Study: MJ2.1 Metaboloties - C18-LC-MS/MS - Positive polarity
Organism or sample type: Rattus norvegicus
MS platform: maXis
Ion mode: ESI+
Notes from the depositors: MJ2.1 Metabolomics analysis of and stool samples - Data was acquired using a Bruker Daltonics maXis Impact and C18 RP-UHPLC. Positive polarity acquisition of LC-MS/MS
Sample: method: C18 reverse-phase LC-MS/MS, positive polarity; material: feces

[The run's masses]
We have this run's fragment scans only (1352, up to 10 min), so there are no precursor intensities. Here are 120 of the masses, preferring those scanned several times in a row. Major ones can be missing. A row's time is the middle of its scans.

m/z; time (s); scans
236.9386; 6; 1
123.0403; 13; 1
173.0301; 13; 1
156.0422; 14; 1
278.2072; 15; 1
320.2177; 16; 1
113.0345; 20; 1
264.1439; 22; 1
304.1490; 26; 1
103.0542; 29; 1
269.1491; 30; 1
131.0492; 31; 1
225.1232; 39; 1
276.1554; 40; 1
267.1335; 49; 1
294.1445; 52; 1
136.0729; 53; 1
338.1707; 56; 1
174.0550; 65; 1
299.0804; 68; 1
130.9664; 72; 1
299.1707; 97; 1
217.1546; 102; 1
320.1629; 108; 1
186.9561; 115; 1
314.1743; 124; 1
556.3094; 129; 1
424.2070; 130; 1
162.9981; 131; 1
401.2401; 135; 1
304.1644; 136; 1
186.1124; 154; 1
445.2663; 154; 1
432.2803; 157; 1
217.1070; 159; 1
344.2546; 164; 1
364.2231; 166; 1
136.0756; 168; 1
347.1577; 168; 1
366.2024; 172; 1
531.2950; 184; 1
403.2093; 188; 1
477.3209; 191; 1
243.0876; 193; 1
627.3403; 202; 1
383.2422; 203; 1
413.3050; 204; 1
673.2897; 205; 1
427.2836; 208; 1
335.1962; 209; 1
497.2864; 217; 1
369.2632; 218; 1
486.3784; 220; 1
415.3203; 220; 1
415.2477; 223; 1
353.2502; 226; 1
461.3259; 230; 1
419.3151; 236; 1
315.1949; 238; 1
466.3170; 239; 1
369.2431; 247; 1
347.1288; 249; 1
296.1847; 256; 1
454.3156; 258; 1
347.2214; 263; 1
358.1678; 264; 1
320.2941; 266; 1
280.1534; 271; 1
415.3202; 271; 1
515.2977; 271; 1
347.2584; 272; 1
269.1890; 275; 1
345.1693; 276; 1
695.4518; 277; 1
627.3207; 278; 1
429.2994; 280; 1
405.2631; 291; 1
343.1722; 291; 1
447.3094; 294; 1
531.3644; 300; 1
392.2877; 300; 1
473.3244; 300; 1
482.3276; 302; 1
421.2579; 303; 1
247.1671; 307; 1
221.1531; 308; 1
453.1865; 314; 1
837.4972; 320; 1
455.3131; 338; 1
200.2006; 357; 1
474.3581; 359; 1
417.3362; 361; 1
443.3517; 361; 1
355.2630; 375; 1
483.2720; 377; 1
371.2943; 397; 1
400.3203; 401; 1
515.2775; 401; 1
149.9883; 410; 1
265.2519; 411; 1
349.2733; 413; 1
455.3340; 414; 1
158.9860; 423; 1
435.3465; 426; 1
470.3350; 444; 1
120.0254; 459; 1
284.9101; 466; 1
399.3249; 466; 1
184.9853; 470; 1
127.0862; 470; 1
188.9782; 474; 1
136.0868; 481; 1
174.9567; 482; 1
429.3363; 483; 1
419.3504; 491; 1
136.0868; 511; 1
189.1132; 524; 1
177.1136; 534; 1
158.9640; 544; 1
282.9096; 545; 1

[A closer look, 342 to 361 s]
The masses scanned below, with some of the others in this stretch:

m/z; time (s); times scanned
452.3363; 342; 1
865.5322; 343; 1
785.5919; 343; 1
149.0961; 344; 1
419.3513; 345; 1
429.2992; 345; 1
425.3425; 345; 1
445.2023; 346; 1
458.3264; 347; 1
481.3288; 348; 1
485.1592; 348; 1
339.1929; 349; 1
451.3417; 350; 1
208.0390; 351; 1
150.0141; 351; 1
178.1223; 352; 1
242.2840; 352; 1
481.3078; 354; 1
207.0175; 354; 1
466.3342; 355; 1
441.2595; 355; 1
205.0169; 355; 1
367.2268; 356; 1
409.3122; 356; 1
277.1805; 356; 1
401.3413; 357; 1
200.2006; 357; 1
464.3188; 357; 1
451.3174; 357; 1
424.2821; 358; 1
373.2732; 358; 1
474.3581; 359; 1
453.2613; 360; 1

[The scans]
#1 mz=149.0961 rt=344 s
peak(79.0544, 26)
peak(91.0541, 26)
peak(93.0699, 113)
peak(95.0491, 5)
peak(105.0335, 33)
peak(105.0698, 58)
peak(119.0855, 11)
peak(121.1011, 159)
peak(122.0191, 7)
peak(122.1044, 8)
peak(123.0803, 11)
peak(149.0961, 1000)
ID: Ion formula C10H13O+; adduct and structure open. Confidence 1.00.
Assigned peaks: 149.0961 = precursor | 123.0803 = C8H11O+ (C2H2 lost) | 121.1011 = C9H13+ (CO lost) | 119.0855 = C9H11+ (CH2O lost) | 105.0698 = C8H9+ (C2H4O lost) | 105.0335 = C7H5O+ (C3H8 lost) | 93.0699 = C7H9+ (C3H4O lost) | 91.0541 = C7H7+ (C3H6O lost) | 79.0544 = C6H7+ (C4H6O lost)

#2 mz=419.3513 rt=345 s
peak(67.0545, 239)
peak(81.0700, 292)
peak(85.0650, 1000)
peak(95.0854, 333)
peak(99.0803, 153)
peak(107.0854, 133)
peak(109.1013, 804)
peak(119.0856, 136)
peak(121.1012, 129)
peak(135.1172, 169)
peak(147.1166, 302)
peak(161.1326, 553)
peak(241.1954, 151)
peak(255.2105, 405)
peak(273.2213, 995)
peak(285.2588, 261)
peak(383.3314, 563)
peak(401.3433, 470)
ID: Ion formula C27H47O3+; adduct and structure open. Confidence 1.00.
Assigned peaks: 401.3433 = C27H45O2+ (H2O lost) | 383.3314 = C27H43O+ (2 H2O lost) | 285.2588 = C21H33+ | 273.2213 = C19H29O+ | 161.1326 = C12H17+ | 147.1166 = C11H15+ | 135.1172 = C10H15+ | 121.1012 = C9H13+ | 119.0856 = C9H11+ | 109.1013 = C8H13+ | 107.0854 = C8H11+ | 99.0803 = C6H11O+ | 95.0854 = C7H11+ | 85.0650 = C5H9O+ | 81.0700 = C6H9+ | 67.0545 = C5H7+

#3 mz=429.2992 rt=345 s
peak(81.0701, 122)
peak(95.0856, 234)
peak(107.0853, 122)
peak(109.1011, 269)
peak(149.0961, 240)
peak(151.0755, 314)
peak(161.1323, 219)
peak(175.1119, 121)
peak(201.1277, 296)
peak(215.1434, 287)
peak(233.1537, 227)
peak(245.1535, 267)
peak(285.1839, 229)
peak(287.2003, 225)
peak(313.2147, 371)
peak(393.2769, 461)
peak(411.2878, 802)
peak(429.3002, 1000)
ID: Ion formula C27H41O4+; adduct and structure open. Confidence 0.96.
Assigned peaks: 429.3002 = precursor | 411.2878 = C27H39O3+ (H2O lost) | 393.2769 = C27H37O2+ (2 H2O lost) | 313.2147 = C21H29O2+ | 287.2003 = C19H27O2+ | 285.1839 = C19H25O2+ | 245.1535 = C16H21O2+ | 233.1537 = C15H21O2+ | 215.1434 = C15H19O+ | 201.1277 = C14H17O+ | 175.1119 = C12H15O+ | 161.1323 = C12H17+ | 151.0755 = C9H11O2+ | 149.0961 = C10H13O+ | 109.1011 = C8H13+ | 107.0853 = C8H11+ | 95.0856 = C7H11+ | 81.0701 = C6H9+

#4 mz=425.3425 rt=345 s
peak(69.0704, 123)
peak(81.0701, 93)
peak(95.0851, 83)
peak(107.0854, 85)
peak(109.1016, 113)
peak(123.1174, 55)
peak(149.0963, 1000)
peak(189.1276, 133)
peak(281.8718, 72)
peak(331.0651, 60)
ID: [M+H]+ of C29H44O2; best candidate, uncertain: alpha-Tocotrienol, CC(C)=CCCC(C)=CCCC(C)=CCCC1(C)CCc2c(C)c(O)c(C)c(C)c2O1. Confidence 0.62. Class: Prenol lipids.
Assigned peaks: 189.1276 = C13H17O+ | 149.0963 = C10H13O+ | 123.1174 = C9H15+ | 109.1016 = C8H13+ | 107.0854 = C8H11+ | 95.0851 = C7H11+ | 81.0701 = C6H9+ | 69.0704 = C5H9+
Ranked candidates for C29H44O2 [M+H]+: alpha-Tocotrienol, CC(C)=CCCC(C)=CCCC(C)=CCCC1(C)CCc2c(C)c(O)c(C)c(C)c2O1: 0.62 | other: 0.38

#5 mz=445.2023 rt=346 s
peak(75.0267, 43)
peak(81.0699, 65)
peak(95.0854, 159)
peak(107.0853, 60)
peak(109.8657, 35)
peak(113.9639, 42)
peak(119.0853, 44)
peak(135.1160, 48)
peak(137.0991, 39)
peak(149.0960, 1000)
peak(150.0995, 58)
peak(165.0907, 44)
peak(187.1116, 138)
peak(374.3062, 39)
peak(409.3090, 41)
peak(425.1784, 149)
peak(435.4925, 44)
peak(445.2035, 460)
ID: Low-mass fragments fit 107.0853 C8H11+, 95.0854 C7H11+, 81.0699 C6H9+. Formula candidates: C16H33N2O12+, score 0.31. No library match.

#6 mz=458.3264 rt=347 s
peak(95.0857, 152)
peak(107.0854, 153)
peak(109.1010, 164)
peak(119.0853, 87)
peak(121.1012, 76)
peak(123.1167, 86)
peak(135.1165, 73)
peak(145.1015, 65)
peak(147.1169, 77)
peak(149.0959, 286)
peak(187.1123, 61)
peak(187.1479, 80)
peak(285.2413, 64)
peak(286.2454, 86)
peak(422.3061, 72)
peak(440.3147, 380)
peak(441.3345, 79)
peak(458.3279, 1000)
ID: Ion formula C28H44NO4+; adduct and structure open. Confidence 0.99.
Assigned peaks: 458.3279 = precursor | 440.3147 = C28H42NO3+ (H2O lost) | 422.3061 = C28H40NO2+ (2 H2O lost) | 285.2413 = C17H33O3+ | 187.1479 = C14H19+ | 187.1123 = C13H15O+ | 149.0959 = C10H13O+ | 147.1169 = C11H15+ | 145.1015 = C11H13+ | 135.1165 = C10H15+ | 123.1167 = C9H15+ | 121.1012 = C9H13+ | 119.0853 = C9H11+ | 109.1010 = C8H13+ | 107.0854 = C8H11+ | 95.0857 = C7H11+

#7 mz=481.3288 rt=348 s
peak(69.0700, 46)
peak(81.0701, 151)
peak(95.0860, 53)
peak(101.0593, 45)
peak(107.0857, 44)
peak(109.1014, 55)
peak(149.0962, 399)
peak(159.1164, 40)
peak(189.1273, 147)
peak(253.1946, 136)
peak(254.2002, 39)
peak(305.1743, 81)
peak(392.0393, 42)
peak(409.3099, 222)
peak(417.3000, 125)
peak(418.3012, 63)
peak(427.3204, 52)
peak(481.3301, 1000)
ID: Best ion formula, uncertain: C29H46NaO4+. Another ion of the same compound would help confirm this. Confidence 0.67.
Assigned peaks: 481.3301 = precursor | 305.1743 = C18H25O4+ | 253.1946 = C19H25+ | 189.1273 = C13H17O+ | 159.1164 = C12H15+ | 149.0962 = C10H13O+ | 109.1014 = C8H13+ | 107.0857 = C8H11+ | 101.0593 = C5H9O2+ | 95.0860 = C7H11+ | 81.0701 = C6H9+ | 69.0700 = C5H9+

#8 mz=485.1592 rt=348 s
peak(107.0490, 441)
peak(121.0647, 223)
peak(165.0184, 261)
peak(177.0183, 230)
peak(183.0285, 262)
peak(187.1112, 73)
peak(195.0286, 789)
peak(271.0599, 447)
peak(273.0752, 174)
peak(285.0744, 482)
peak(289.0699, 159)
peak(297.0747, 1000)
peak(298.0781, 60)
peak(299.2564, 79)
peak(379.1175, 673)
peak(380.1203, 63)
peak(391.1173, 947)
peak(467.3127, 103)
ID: C29H25O7+; most likely C29H24O7 as [M+H]+. No structure assigned. Confidence 0.99.
Assigned peaks: 391.1173 = C23H19O6+ (C6H6O lost) | 379.1175 = C22H19O6+ | 297.0747 = C17H13O5+ | 289.0699 = C15H13O6+ | 285.0744 = C16H13O5+ | 273.0752 = C15H13O5+ | 271.0599 = C15H11O5+ | 195.0286 = C9H7O5+ | 187.1112 = C13H15O+ | 183.0285 = C8H7O5+ | 177.0183 = C9H5O4+ | 165.0184 = C8H5O4+ | 121.0647 = C8H9O+ | 107.0490 = C7H7O+

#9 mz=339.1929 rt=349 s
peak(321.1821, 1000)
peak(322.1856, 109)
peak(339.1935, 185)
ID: C20H28NaO3+; most likely C20H28O3 as [M+Na]+. No structure assigned. Confidence 0.91.
Assigned peaks: 339.1935 = precursor | 321.1821 = C20H26NaO2+ (H2O lost)
Ranked candidates for C20H28O3 [M+Na]+: CC(C)(O)c1ccc2c(c1)CCC1C(C)(C(=O)O)CCCC21C: 0.46 | CC(C)c1ccc2c(c1)C(O)CC1C(C)(C(=O)O)CCCC21C: 0.10 | other: 0.44

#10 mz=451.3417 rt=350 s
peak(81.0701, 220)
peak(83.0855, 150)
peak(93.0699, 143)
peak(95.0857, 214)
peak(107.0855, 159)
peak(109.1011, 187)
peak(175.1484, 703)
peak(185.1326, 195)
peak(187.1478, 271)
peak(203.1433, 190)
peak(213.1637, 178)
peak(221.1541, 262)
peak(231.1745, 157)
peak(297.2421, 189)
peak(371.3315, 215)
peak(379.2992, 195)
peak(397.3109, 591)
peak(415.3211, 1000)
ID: Ion formula C27H47O5+; adduct and structure open. Confidence 0.99.
Assigned peaks: 415.3211 = C27H43O3+ (2 H2O lost) | 397.3109 = C27H41O2+ (3 H2O lost) | 379.2992 = C27H39O+ | 371.3315 = C26H43O+ (CH4O4 lost) | 297.2421 = C18H33O3+ | 231.1745 = C16H23O+ | 221.1541 = C14H21O2+ | 213.1637 = C16H21+ | 203.1433 = C14H19O+ | 187.1478 = C14H19+ | 185.1326 = C14H17+ | 175.1484 = C13H19+ | 109.1011 = C8H13+ | 107.0855 = C8H11+ | 95.0857 = C7H11+ | 93.0699 = C7H9+ | 83.0855 = C6H11+ | 81.0701 = C6H9+

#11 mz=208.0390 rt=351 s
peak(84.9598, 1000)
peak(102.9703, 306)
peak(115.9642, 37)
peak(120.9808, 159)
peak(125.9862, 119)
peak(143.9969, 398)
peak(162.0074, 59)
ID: Probably not a sample metabolite as such: calcium adduct ion, CaC7H10N3O2+. Confidence 0.80.

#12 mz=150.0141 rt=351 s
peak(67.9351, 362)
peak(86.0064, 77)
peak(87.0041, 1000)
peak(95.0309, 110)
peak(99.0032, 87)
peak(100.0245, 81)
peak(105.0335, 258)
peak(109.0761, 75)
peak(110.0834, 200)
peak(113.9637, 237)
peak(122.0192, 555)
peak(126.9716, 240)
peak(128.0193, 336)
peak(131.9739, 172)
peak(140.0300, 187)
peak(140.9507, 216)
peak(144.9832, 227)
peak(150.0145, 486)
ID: Mass differences fit CO to 122.0192. No confident formula. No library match.

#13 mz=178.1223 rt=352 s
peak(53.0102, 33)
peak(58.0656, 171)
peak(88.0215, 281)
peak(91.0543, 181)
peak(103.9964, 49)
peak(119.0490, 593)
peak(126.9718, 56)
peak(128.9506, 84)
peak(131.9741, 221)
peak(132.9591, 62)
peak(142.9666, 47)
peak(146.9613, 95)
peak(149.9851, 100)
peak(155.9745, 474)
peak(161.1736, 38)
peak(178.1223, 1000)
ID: Ion formula C11H16NO+; adduct and structure open.

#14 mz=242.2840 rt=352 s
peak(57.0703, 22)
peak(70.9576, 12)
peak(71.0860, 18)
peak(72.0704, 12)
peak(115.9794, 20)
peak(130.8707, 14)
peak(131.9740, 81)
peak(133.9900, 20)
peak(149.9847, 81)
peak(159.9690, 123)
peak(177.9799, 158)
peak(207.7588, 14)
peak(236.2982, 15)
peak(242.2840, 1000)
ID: Ion formula C16H36N+; adduct and structure open.

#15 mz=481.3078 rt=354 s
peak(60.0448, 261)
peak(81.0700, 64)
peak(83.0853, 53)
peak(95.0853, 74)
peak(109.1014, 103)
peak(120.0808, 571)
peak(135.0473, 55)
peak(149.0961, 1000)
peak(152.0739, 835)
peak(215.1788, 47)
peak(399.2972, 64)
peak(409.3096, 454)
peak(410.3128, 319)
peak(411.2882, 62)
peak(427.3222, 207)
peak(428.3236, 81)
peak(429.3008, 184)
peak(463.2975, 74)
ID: Low-mass fragments fit 120.0808 C8H10N+, 109.1014 C8H13+, 95.0853 C7H11+, 83.0853 C6H11+, 81.0700 C6H9+, 60.0448 C2H6NO+. Commonly read as 120.0808 (phenylalanine immonium), though other structures fit. No confident formula. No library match.

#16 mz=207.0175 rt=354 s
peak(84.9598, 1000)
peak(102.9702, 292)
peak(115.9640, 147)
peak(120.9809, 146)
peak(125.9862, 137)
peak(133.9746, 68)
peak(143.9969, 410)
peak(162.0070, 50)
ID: Likely inorganic or metal-containing ion. Confidence 0.80.

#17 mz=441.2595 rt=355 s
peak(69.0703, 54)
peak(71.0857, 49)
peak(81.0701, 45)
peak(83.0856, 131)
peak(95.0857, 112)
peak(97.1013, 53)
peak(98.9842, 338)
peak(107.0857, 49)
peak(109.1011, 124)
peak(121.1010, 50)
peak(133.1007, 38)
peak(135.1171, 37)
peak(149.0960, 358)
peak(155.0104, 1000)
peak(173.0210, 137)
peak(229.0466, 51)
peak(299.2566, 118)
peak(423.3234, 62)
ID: Tentatively the lipid LPG O-14:1 (C20H41O8P, [M+H]+). Confidence 0.67.
Assigned peaks: 299.2566 = C18H35O3+ | 229.0466 = C6H14O7P+ | 173.0210 = C3H10O6P+ | 155.0104 = C3H8O5P+ | 149.0960 = C10H13O+ | 121.1010 = C9H13+ | 109.1011 = C8H13+ | 107.0857 = C8H11+ | 98.9842 = H4O4P+ | 97.1013 = C7H13+ | 95.0857 = C7H11+ | 83.0856 = C6H11+ | 81.0701 = C6H9+ | 71.0857 = C5H11+ | 69.0703 = C5H9+

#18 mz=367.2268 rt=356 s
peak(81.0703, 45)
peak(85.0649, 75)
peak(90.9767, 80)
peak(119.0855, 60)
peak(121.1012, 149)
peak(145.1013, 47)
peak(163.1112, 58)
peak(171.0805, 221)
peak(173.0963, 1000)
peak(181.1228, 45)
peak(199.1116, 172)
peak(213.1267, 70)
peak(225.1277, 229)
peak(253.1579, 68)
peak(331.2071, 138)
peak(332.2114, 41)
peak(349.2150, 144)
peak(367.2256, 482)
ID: Ion formula C24H31O3+; adduct and structure open. Confidence 1.00. Class: Steroids and steroid derivatives.
Assigned peaks: 367.2256 = precursor | 349.2150 = C24H29O2+ (H2O lost) | 331.2071 = C24H27O+ (2 H2O lost) | 253.1579 = C18H21O+ | 225.1277 = C16H17O+ | 213.1267 = C15H17O+ | 199.1116 = C14H15O+ | 181.1228 = C11H17O2+ | 173.0963 = C12H13O+ | 171.0805 = C12H11O+ | 163.1112 = C11H15O+ | 145.1013 = C11H13+ | 121.1012 = C9H13+ | 119.0855 = C9H11+ | 85.0649 = C5H9O+ | 81.0703 = C6H9+

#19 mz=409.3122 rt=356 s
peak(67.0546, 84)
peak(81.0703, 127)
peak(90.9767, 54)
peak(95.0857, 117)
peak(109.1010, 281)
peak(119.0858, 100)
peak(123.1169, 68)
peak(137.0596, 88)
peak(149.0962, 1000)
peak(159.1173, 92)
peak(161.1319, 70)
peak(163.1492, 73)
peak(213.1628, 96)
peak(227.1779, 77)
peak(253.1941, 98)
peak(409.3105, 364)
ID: Low-mass fragments fit 161.1319 C12H17+, 159.1173 C12H15+, 149.0962 C10H13O+, 123.1169 C9H15+, 119.0858 C9H11+, 109.1010 C8H13+, 95.0857 C7H11+, 81.0703 C6H9+, 67.0546 C5H7+. No confident formula. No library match.

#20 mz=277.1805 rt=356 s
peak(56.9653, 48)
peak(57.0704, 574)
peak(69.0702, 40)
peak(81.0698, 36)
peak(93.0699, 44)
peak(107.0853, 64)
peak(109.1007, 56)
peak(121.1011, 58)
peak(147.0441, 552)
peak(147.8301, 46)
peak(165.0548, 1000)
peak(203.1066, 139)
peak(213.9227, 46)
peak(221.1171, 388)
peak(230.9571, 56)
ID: [M+H]+ of C17H24O3; best candidate, uncertain: 3,5-Di-tert-butyl-4-hydroxycinnamic acid, (E)-, CC(C)(C)c1cc(C=CC(=O)O)cc(C(C)(C)C)c1O. Confidence 0.52.
Assigned peaks: 221.1171 = C13H17O3+ (C4H8 lost) | 203.1066 = C13H15O2+ (C4H10O lost) | 165.0548 = C9H9O3+ | 147.0441 = C9H7O2+ | 121.1011 = C9H13+ | 109.1007 = C8H13+ | 107.0853 = C8H11+ | 93.0699 = C7H9+ | 69.0702 = C5H9+ | 57.0704 = C4H9+
Ranked candidates for C17H24O3 [M+H]+: 3,5-Di-tert-butyl-4-hydroxycinnamic acid, (E)-, CC(C)(C)c1cc(C=CC(=O)O)cc(C(C)(C)C)c1O: 0.52 | 6,8-ditert-butyl-2-hydroxy-2,3-dihydrochromen-4-one, CC(C)(C)c1cc2c(c(C(C)(C)C)c1)OC(O)CC2=O: 0.04 | other: 0.44

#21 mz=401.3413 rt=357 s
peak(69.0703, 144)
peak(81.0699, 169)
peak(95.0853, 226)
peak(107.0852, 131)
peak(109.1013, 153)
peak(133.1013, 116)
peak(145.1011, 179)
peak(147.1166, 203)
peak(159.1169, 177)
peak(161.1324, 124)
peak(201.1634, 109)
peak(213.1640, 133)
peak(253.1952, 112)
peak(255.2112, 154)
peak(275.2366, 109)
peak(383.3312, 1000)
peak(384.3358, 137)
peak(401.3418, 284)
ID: Ion formula C27H45O2+; adduct and structure open. Confidence 1.00. Class: Steroids and steroid derivatives.
Assigned peaks: 401.3418 = precursor | 383.3312 = C27H43O+ (H2O lost) | 275.2366 = C19H31O+ | 255.2112 = C19H27+ | 213.1640 = C16H21+ | 201.1634 = C15H21+ | 161.1324 = C12H17+ | 159.1169 = C12H15+ | 147.1166 = C11H15+ | 145.1011 = C11H13+ | 133.1013 = C10H13+ | 109.1013 = C8H13+ | 107.0852 = C8H11+ | 95.0853 = C7H11+ | 81.0699 = C6H9+ | 69.0703 = C5H9+

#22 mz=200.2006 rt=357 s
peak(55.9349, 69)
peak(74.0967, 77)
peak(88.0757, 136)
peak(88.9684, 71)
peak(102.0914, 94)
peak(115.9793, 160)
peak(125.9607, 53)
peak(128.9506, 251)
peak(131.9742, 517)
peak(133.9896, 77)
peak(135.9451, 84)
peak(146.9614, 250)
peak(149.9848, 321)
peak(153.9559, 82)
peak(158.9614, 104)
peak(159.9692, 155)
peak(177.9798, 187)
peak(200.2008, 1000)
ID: Ion formula C12H26NO+; adduct and structure open. This scan alone may not settle the call. Some main peaks are unassigned, so the spectrum may be mixed.

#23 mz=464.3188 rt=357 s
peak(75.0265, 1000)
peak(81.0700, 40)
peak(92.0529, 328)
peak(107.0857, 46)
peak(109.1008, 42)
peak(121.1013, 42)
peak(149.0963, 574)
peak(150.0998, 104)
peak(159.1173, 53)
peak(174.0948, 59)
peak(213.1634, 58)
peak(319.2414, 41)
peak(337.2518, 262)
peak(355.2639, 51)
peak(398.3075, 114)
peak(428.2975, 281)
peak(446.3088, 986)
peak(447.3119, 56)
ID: Formula C27H45NO3S ([M+H]+), rings plus double bonds: 6. No structure assigned.
Assigned peaks: 446.3088 = C27H44NO2S+ (H2O lost) | 428.2975 = C27H42NOS+ (2 H2O lost) | 355.2639 = C24H35O2+ | 337.2518 = C24H33O+ | 319.2414 = C24H31+ | 213.1634 = C16H21+ | 174.0948 = C8H16NOS+ | 159.1173 = C12H15+ | 149.0963 = C10H13O+ | 121.1013 = C9H13+ | 109.1008 = C8H13+ | 107.0857 = C8H11+ | 92.0529 = C3H10NS+ | 75.0265 = C3H7S+

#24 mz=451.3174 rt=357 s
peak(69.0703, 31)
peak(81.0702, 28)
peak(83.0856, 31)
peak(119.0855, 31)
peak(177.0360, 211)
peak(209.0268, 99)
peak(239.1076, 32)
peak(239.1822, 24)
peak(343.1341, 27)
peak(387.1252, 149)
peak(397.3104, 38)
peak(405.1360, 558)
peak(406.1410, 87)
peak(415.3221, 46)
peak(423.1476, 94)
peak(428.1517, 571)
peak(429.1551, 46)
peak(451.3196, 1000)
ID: Ion formula C28H44NaO3+; adduct and structure open. Another ion of the same compound would help confirm this. Some main peaks are unassigned, so the spectrum may be mixed.

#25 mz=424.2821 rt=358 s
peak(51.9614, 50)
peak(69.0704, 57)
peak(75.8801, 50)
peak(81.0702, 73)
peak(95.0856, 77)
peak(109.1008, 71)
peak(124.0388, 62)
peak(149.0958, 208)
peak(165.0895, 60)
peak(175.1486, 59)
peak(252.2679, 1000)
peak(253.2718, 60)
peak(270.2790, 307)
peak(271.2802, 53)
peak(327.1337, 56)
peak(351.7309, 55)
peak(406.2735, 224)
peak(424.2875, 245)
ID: C20H43NO6P+; most likely C20H42NO6P as [M+H]+. No structure assigned. Confidence 0.86.
Assigned peaks: 406.2735 = C20H41NO5P+ (H2O lost) | 270.2790 = C17H36NO+ | 252.2679 = C17H34N+ | 175.1486 = C13H19+ | 149.0958 = C10H13O+ | 124.0388 = C6H6NO2+ | 109.1008 = C8H13+ | 95.0856 = C7H11+ | 81.0702 = C6H9+ | 69.0704 = C5H9+

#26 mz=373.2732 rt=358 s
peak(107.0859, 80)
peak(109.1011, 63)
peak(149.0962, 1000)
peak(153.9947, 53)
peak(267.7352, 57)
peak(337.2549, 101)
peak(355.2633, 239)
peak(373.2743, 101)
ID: Ion formula C24H37O3+; adduct and structure open. Confidence 0.99.
Assigned peaks: 373.2743 = precursor | 355.2633 = C24H35O2+ (H2O lost) | 149.0962 = C10H13O+ | 109.1011 = C8H13+ | 107.0859 = C8H11+

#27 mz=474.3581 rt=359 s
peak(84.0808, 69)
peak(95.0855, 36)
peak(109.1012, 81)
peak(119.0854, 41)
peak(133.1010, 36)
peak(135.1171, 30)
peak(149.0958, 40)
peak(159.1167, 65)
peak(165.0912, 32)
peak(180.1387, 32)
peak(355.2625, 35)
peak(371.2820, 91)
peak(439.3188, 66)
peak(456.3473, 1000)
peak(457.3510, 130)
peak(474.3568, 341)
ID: Ion formula C29H48NO4+; adduct and structure open. Confidence 0.97.
Assigned peaks: 474.3568 = precursor | 456.3473 = C29H46NO3+ (H2O lost) | 439.3188 = C29H43O3+ (H2O + NH3 lost) | 159.1167 = C12H15+ | 149.0958 = C10H13O+ | 119.0854 = C9H11+ | 109.1012 = C8H13+ | 84.0808 = C5H10N+

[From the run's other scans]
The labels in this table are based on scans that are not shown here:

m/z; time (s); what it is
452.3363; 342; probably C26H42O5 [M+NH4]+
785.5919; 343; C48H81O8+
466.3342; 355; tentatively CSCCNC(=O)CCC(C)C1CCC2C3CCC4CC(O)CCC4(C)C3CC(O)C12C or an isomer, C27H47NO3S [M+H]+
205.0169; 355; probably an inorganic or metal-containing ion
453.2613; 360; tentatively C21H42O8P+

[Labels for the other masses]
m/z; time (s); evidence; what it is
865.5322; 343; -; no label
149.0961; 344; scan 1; C10H13O+
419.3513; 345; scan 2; C27H47O3+
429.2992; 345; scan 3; C27H41O4+
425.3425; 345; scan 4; tentatively alpha-Tocotrienol, C29H44O2 [M+H]+
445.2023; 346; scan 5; no label
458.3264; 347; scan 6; C28H44NO4+
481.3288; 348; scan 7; tentatively C29H46NaO4+
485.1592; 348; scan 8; probably C29H24O7 [M+H]+
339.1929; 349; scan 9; probably C20H28O3 [M+Na]+
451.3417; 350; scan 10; C27H47O5+
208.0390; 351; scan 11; probably a calcium adduct ion
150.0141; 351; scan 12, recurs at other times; no label (perhaps background, or a peak's tail)
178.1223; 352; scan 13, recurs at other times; probably C11H16NO+ (perhaps background, or a peak's tail)
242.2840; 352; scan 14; probably C16H36N+
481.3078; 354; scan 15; no label
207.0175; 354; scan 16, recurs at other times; probably an inorganic or metal-containing ion (perhaps background, or a peak's tail)
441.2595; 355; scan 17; tentatively LPG O-14:1, C20H41O8P [M+H]+
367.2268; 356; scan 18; C24H31O3+
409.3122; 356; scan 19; no label
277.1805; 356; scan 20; tentatively 3,5-Di-tert-butyl-4-hydroxycinnamic acid, (E)-, C17H24O3 [M+H]+, usually a lab contaminant
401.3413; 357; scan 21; C27H45O2+
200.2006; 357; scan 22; probably C12H26NO+ (the spectrum may be mixed)
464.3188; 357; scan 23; probably C27H45NO3S [M+H]+
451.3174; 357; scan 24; probably C28H44NaO3+ (the spectrum may be mixed)
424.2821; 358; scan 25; probably C20H42NO6P [M+H]+
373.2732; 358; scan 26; C24H37O3+
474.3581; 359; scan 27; C29H48NO4+